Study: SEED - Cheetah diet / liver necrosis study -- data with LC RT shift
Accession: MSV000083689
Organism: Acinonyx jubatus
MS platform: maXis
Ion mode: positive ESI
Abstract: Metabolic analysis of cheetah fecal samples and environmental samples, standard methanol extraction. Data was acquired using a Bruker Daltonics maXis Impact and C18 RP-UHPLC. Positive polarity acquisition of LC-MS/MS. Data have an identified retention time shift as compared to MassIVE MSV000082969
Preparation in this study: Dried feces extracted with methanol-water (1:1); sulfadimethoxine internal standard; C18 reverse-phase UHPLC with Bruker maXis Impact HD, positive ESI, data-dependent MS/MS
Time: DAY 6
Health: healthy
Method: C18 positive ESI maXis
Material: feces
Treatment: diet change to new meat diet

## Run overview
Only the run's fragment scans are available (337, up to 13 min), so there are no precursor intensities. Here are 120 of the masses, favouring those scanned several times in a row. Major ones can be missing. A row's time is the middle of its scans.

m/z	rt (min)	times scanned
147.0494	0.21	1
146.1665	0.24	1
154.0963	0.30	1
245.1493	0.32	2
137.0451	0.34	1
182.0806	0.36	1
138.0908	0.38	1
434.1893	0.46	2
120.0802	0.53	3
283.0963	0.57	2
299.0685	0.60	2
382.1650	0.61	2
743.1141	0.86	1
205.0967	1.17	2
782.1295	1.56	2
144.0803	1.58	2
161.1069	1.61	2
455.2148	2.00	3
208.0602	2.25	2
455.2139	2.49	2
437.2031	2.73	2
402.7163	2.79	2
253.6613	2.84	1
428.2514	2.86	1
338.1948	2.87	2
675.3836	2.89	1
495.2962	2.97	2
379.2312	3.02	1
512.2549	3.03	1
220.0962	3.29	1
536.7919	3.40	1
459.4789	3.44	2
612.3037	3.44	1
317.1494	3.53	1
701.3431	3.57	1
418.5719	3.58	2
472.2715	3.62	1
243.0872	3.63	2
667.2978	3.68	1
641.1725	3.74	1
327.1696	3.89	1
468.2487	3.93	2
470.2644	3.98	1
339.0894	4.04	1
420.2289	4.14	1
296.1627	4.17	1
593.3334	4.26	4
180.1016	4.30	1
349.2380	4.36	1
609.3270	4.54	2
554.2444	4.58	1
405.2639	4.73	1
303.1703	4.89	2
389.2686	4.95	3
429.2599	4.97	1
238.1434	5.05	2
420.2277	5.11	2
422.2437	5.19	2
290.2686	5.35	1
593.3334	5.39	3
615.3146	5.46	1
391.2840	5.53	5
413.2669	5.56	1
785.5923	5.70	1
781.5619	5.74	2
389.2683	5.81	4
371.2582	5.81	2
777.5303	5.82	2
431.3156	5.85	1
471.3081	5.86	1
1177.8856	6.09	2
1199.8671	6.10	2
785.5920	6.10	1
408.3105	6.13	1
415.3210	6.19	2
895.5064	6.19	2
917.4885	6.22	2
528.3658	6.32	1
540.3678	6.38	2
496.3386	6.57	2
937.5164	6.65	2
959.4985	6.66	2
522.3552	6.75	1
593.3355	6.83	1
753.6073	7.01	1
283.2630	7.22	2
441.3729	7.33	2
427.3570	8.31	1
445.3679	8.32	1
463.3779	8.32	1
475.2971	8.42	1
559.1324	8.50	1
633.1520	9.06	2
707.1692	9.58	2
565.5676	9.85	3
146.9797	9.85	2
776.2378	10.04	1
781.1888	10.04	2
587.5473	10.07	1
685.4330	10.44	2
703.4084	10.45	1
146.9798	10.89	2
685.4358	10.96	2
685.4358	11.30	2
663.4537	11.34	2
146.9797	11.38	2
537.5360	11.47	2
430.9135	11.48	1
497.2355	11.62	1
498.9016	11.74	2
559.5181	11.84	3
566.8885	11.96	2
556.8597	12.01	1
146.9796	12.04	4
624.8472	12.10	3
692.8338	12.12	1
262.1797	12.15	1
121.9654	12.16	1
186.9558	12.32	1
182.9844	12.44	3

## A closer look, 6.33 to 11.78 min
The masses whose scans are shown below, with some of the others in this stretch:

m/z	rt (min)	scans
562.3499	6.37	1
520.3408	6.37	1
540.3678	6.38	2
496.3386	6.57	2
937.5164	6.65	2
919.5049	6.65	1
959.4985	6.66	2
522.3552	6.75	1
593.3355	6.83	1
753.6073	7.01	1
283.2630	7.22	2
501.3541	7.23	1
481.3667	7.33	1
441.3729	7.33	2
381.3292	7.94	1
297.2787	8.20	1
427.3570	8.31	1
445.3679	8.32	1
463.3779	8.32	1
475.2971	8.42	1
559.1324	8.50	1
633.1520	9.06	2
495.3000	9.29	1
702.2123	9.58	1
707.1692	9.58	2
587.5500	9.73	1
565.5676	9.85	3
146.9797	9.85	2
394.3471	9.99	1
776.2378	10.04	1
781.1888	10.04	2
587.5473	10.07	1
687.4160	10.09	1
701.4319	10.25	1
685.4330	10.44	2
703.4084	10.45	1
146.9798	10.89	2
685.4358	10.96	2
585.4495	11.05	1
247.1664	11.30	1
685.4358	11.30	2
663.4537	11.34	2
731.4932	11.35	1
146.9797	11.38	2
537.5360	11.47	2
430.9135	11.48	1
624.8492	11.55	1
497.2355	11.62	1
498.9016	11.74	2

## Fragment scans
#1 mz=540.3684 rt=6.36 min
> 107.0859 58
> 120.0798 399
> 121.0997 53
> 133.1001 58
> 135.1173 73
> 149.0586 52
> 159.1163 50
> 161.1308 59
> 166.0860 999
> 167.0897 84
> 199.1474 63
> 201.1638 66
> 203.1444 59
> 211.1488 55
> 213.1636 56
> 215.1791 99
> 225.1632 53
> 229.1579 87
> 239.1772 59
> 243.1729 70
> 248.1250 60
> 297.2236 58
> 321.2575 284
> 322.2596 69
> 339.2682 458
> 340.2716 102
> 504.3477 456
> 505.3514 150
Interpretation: Neutral formula C33H49NO5 ([M+H]+); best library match Phe-DCA, SMILES CC(CCC(=O)NC(Cc1ccccc1)C(=O)O)C1CCC2C3CCC4CC(O)CCC4(C)C3CC(O)C12C. The spectrum does not separate it from Phenylalanine conjugated chenodeoxycholic acid (CC(CCC(=O)NC(Cc1ccccc1)C(=O)O)C1CCC2C3C(O)CC4CC(O)CCC4(C)C3CCC12C).
Assigned peaks: 107.0859 C8H11+; 120.0798 C8H10N+; 133.1001 C10H13+; 135.1173 C10H15+; 149.0586 C9H9O2+; 159.1163 C12H15+; 166.0860 C9H12NO2+; 199.1474 C15H19+; 201.1638 C15H21+; 213.1636 C16H21+; 215.1791 C16H23+; 225.1632 C17H21+; 229.1579 C16H21O+; 243.1729 C17H23O+; 321.2575 C24H33+; 339.2682 C24H35O+; 504.3477 C33H46NO3+

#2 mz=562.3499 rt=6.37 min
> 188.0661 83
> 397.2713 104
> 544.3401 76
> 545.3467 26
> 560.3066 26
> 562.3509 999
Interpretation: Elutes with scan 1, and together they fit one molecule, C33H49NO5, as [M+H]+ there and [M+Na]+ here. [M+Na]+ of C33H49NO5; probably Phe-DCA, CC(CCC(=O)NC(Cc1ccccc1)C(=O)O)C1CCC2C3CCC4CC(O)CCC4(C)C3CC(O)C12C or a near isomer. (p = 0.88). Likely class: Steroids and steroid derivatives.
Assigned peaks: 544.3401 C33H47NNaO4+; 545.3467 C33H48NNaO4+•; 562.3509 precursor
Possible structures for C33H49NO5 [M+Na]+ (probability): Phe-DCA, CC(CCC(=O)NC(Cc1ccccc1)C(=O)O)C1CCC2C3CCC4CC(O)CCC4(C)C3CC(O)C12C (0.21); CC(CCC(=O)NC(Cc1ccccc1)C(=O)O)C1CCC2C3C(O)CC4CCCCC4(C)C3CC(O)C12C (in silico) (0.04); Phenylalanine conjugated chenodeoxycholic acid, CC(CCC(=O)NC(Cc1ccccc1)C(=O)O)C1CCC2C3C(O)CC4CC(O)CCC4(C)C3CCC12C (0.04); none of these (0.71)

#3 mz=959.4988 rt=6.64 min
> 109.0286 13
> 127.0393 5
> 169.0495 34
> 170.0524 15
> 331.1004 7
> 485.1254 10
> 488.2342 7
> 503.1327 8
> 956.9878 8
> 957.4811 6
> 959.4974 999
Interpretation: Likely formula C49H76O17 ([M+Na]+, ion C49H76NaO17+). This ion alone may not settle the call. (p = 0.88).
Assigned peaks: 109.0286 C6H5O2+; 127.0393 C6H7O3+; 169.0495 C8H9O4+; 331.1004 C14H19O9+; 485.1254 C19H26NaO13+; 488.2342 C34H32O3+•; 503.1327 C28H23O9+; 959.4974 precursor

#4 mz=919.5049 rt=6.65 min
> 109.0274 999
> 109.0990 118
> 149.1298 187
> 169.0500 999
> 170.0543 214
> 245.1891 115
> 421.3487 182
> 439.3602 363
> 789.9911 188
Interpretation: Ion formula C49H75O16+; adduct and structure open. A better scan would help confirm this. (p = 0.94).
Assigned peaks: 109.0274 C6H5O2+; 169.0500 C8H9O4+; 245.1891 C17H25O+

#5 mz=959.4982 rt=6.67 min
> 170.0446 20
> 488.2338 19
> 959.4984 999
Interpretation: Ion formula C49H76NaO17+; adduct and structure open. This ion alone may not settle the call.

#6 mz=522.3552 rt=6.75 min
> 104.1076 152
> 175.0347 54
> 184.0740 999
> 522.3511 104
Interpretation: Ion formula C26H53NO7P+; adduct and structure open. A better scan would help confirm this.

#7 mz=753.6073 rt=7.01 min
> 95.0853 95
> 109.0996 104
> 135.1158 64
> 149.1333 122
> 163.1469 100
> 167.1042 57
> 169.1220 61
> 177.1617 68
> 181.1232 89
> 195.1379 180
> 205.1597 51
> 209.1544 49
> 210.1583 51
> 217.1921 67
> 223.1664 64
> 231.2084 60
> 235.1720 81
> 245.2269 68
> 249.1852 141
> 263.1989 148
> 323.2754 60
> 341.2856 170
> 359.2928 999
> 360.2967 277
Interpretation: Low-mass fragments fit 169.1220 C10H17O2+, 135.1158 C10H15+, 95.0853 C7H11+.

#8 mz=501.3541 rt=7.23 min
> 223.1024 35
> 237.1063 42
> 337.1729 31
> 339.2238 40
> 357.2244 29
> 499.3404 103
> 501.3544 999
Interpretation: Ion formula C29H50NaO5+; adduct and structure open. This ion alone may not settle the call.

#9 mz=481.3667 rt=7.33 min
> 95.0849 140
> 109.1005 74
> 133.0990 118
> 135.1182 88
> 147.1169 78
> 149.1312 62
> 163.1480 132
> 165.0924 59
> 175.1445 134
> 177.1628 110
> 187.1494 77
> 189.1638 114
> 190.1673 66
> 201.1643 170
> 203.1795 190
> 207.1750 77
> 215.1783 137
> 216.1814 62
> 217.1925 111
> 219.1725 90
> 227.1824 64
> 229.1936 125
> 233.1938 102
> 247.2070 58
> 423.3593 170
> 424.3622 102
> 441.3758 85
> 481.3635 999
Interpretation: Likely formula C30H50O3 ([M+Na]+, ion C30H50NaO3+). A better scan would help confirm this. (p = 0.75).
Assigned peaks: 95.0849 C7H11+; 109.1005 C8H13+; 147.1169 C11H15+; 149.1312 C11H17+; 163.1480 C12H19+; 177.1628 C13H21+; 189.1638 C14H21+; 203.1795 C15H23+; 215.1783 C16H23+; 229.1936 C17H25+; 481.3635 precursor

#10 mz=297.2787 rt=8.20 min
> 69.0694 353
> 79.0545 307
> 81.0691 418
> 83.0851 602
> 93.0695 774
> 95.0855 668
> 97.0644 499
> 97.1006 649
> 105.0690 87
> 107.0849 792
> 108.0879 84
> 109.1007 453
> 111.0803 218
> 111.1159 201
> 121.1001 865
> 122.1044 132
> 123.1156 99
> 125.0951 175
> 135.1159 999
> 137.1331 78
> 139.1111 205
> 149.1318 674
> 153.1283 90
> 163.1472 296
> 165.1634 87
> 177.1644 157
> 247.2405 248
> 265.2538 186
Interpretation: Likely formula C19H36O2 ([M+H]+, ion C19H37O2+). (p = 0.83). Likely class: Fatty Acyls.
Assigned peaks: 69.0694 C5H9+; 79.0545 C6H7+; 81.0691 C6H9+; 83.0851 C6H11+; 93.0695 C7H9+; 95.0855 C7H11+; 97.0644 C6H9O+; 97.1006 C7H13+; 105.0690 C8H9+; 107.0849 C8H11+; 109.1007 C8H13+; 111.0803 C7H11O+; 111.1159 C8H15+; 121.1001 C9H13+; 123.1156 C9H15+; 125.0951 C8H13O+; 135.1159 C10H15+; 139.1111 C9H15O+; 149.1318 C11H17+; 163.1472 C12H19+; 165.1634 C12H21+; 247.2405 C18H31+

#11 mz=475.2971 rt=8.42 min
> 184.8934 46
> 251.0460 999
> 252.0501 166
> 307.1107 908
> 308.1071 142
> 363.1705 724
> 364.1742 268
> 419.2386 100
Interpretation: Tentatively bis(2,4-ditert-butylphenyl) hydrogen phosphate, CC(C)(C)c1ccc(OP(=O)(O)Oc2ccc(C(C)(C)C)cc2C(C)(C)C)c(C(C)(C)C)c1 (C28H43O4P, [M+H]+). A better scan would help confirm this. (p = 0.64).
Assigned peaks: 251.0460 C12H12O4P+; 363.1705 C20H28O4P+
Possible structures for C28H43O4P [M+H]+ (probability): bis(2,4-ditert-butylphenyl) hydrogen phosphate, CC(C)(C)c1ccc(OP(=O)(O)Oc2ccc(C(C)(C)C)cc2C(C)(C)C)c(C(C)(C)C)c1 (0.64); none of these (0.36)

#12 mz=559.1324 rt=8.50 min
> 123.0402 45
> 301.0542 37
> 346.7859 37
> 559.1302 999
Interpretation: Likely formula C25H26N4O7S2 ([M+H]+, ion C25H27N4O7S2+). A better scan would help confirm this. (p = 0.75).
Assigned peaks: 123.0402 C2H7N2O4+; 559.1302 precursor
Possible structures for C25H26N4O7S2 [M+H]+ (probability): COc1cccc(C=NNC(=O)C2CN(S(=O)(=O)c3ccccc3)CCN2S(=O)(=O)c2ccccc2)c1O (0.26); COc1cc(C=NNC(=O)C2CN(S(=O)(=O)c3ccccc3)CCN2S(=O)(=O)c2ccccc2)ccc1O (0.07); none of these (0.67)

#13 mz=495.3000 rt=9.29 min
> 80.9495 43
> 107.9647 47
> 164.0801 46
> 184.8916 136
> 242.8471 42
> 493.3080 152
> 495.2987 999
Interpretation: Best ion formula, uncertain: C33H39N2O2+. A better scan would help confirm this.

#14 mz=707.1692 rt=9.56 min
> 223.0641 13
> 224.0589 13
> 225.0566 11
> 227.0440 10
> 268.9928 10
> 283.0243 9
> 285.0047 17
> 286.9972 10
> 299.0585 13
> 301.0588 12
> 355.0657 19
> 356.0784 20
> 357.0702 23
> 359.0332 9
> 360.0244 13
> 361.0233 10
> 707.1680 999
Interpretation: Likely siloxane background ion. A better scan would help confirm this. (p = 0.93)

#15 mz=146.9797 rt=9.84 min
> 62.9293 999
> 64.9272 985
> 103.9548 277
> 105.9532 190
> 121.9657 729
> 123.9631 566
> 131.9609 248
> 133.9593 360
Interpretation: Likely inorganic or metal-containing ion. (p = 0.80)

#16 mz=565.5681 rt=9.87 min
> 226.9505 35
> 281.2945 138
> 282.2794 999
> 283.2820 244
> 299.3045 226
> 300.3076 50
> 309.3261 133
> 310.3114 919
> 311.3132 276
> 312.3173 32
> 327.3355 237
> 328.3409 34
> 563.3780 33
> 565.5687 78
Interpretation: Best ion formula, uncertain: C36H73N2O2+. The call may need more than this one scan. (p = 0.73).
Assigned peaks: 281.2945 C18H37N2+; 282.2794 C18H36NO+; 299.3045 C18H39N2O+; 309.3261 C20H41N2+; 327.3355 C20H43N2O+; 565.5687 precursor
Possible structures for C36H72N2O2 [M+H]+ (probability): N-[2-(hexadecanoylamino)ethyl]octadecanamide, CCCCCCCCCCCCCCCCCC(=O)NCCNC(=O)CCCCCCCCCCCCCCC (0.10); CCCCCCCCCCCCCCCC(=O)NCCN(CC)C(=O)CCCCCCCCCCCCCCC (in silico) (0.04); none of these (0.86)

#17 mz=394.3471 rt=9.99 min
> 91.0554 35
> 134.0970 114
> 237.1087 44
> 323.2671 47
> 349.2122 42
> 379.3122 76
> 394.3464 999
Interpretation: Ion formula C28H44N+; adduct and structure open. A better scan would help confirm this.

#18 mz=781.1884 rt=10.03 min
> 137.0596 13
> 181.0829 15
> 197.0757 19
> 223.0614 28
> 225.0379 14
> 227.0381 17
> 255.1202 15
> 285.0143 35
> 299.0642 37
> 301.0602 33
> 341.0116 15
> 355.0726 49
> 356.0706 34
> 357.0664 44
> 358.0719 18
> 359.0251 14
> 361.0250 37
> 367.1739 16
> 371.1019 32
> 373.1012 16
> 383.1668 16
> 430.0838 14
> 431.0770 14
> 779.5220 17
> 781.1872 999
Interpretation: Likely siloxane background ion. (p = 0.95)

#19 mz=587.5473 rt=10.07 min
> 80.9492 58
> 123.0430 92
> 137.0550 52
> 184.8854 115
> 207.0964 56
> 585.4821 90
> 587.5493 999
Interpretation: Ion formula C36H72N2NaO2+; adduct and structure open. This ion alone may not settle the call.

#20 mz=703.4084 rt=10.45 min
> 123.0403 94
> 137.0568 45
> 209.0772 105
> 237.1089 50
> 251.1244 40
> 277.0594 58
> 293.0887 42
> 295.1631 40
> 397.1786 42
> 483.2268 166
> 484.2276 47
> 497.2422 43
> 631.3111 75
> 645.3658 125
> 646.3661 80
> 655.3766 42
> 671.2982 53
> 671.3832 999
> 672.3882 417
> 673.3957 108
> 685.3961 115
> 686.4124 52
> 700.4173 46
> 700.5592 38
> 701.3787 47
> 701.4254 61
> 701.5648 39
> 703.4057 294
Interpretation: Mass differences fit H2O to 685.3961, CH2O to 673.3957.

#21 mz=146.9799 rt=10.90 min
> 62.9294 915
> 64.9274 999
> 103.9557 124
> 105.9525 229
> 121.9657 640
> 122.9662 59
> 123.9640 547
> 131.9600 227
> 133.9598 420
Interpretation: Likely inorganic or metal-containing ion. (p = 0.80)

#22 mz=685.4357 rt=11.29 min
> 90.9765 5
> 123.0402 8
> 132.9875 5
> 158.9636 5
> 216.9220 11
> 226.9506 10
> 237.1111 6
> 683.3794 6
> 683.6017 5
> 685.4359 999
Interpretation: Best ion formula, uncertain: C42H63NaO4P+. A better scan would help confirm this.

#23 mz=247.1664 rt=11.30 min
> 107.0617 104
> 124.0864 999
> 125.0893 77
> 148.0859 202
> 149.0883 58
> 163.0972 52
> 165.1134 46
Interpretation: Best ion formula, uncertain: C12H19N6+. (p = 0.74).
Assigned peaks: 124.0864 C6H10N3+; 148.0859 C8H10N3+; 163.0972 C8H11N4+; 165.1134 C8H13N4+

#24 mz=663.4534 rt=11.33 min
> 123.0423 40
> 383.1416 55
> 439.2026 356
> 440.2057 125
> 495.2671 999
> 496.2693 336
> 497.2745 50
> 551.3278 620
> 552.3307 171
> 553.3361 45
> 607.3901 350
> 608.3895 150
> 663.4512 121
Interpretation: C42H63O4P, seen as [M+H]+. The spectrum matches Tris(2,4-di-tert-butylphenyl)phosphate, CC(C)(C)c1ccc(OP(=O)(Oc2ccc(C(C)(C)C)cc2C(C)(C)C)Oc2ccc(C(C)(C)C)cc2C(C)(C)C)c(C(C)(C)C)c1 (MSI level 2). A positional isomer or stereoisomer could give the same spectrum.
Assigned peaks: 439.2026 C26H32O4P+; 551.3278 C34H48O4P+; 607.3901 C38H56O4P+; 663.4512 precursor

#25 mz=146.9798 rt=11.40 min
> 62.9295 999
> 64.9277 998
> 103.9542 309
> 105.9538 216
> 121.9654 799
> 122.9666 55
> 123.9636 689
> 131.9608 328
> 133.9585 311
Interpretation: Likely inorganic or metal-containing ion. (p = 0.80)

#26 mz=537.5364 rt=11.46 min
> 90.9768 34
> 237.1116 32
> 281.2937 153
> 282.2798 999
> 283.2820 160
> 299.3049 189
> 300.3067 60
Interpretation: Best ion formula, uncertain: C34H69N2O2+. A better scan would help confirm this.

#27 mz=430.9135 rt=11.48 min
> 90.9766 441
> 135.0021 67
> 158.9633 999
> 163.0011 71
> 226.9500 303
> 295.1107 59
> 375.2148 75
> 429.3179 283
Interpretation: Likely salt cluster ion. (p = 0.84)

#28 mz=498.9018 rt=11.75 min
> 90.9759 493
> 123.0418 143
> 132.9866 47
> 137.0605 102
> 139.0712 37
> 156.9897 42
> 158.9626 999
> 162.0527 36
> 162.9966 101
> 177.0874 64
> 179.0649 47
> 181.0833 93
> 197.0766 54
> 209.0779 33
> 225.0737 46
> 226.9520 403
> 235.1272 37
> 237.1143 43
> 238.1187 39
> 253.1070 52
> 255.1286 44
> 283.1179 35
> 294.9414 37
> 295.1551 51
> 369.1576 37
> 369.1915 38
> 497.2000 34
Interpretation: Likely salt cluster ion. (p = 0.64)

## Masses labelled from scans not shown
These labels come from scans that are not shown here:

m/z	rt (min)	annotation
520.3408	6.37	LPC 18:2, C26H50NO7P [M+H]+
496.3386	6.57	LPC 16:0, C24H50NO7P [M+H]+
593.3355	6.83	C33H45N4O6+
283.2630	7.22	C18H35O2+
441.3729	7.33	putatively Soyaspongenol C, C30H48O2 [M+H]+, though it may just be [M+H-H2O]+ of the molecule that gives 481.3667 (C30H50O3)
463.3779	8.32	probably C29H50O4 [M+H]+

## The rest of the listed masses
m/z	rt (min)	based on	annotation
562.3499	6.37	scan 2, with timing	probably [M+Na]+ of the molecule that gives 540.3678 (putatively Phe-DCA or an isomer)
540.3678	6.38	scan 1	putatively Phe-DCA or an isomer, C33H49NO5 [M+H]+
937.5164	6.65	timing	probably [M+H]+ of the molecule that gives 959.4985 (C49H76O17)
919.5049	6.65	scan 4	probably C49H75O16+
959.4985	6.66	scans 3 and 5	probably C49H76O17 [M+Na]+
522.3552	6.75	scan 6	probably C26H53NO7P+
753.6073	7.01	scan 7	unknown
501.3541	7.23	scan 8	probably C29H50NaO5+
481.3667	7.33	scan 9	probably C30H50O3 [M+Na]+
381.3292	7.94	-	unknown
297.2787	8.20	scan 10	probably C19H36O2 [M+H]+
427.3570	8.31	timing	probably [M+H-2H2O]+ of the molecule that gives 463.3779 (C29H50O4)
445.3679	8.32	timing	probably [M+H-H2O]+ of the molecule that gives 463.3779 (C29H50O4)
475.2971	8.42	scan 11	tentatively bis(2,4-ditert-butylphenyl) hydrogen phosphate, C28H43O4P [M+H]+, usually a lab contaminant
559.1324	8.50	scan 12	probably C25H26N4O7S2 [M+H]+
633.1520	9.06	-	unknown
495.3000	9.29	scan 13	tentatively C33H39N2O2+
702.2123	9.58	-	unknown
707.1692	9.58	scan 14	probably a siloxane background ion
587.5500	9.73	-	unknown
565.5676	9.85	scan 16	tentatively C36H73N2O2+
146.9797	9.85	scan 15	probably an inorganic or metal-containing ion
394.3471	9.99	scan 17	probably C28H44N+
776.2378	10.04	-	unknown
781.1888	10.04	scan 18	probably a siloxane background ion
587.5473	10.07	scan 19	probably C36H72N2NaO2+
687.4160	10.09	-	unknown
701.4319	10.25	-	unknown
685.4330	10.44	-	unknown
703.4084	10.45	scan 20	unknown
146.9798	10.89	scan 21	probably an inorganic or metal-containing ion
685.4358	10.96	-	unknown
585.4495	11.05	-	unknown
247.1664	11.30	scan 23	tentatively C12H19N6+
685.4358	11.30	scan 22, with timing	probably [M+Na]+ of the molecule that gives 663.4537 (putatively Tris(2,4-di-tert-butylphenyl)phosphate), usually a lab contaminant
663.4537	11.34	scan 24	putatively Tris(2,4-di-tert-butylphenyl)phosphate, C42H63O4P [M+H]+, usually a lab contaminant
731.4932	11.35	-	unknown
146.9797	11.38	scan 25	probably an inorganic or metal-containing ion
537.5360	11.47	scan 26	tentatively C34H69N2O2+
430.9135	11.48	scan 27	probably a salt cluster ion
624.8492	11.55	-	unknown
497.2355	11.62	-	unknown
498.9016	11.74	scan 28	probably a salt cluster ion

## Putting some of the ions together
- At 6.38 min, 2 masses probably come from one molecule, putatively Phe-DCA or an isomer (C33H49NO5): 540.3678 [M+H]+ and 562.3499 [M+Na]+.
- At 6.66 min, 2 masses probably come from one molecule, C49H76O17: 959.4985 [M+Na]+ and 937.5164 [M+H]+.
- At 8.32 min, 3 masses probably come from one molecule, C29H50O4: 463.3779 [M+H]+, 445.3679 [M+H-H2O]+ and 427.3570 [M+H-2H2O]+.
- At 11.34 min, 2 masses probably come from one molecule, putatively Tris(2,4-di-tert-butylphenyl)phosphate (C42H63O4P), usually a lab contaminant: 663.4537 [M+H]+ and 685.4358 [M+Na]+.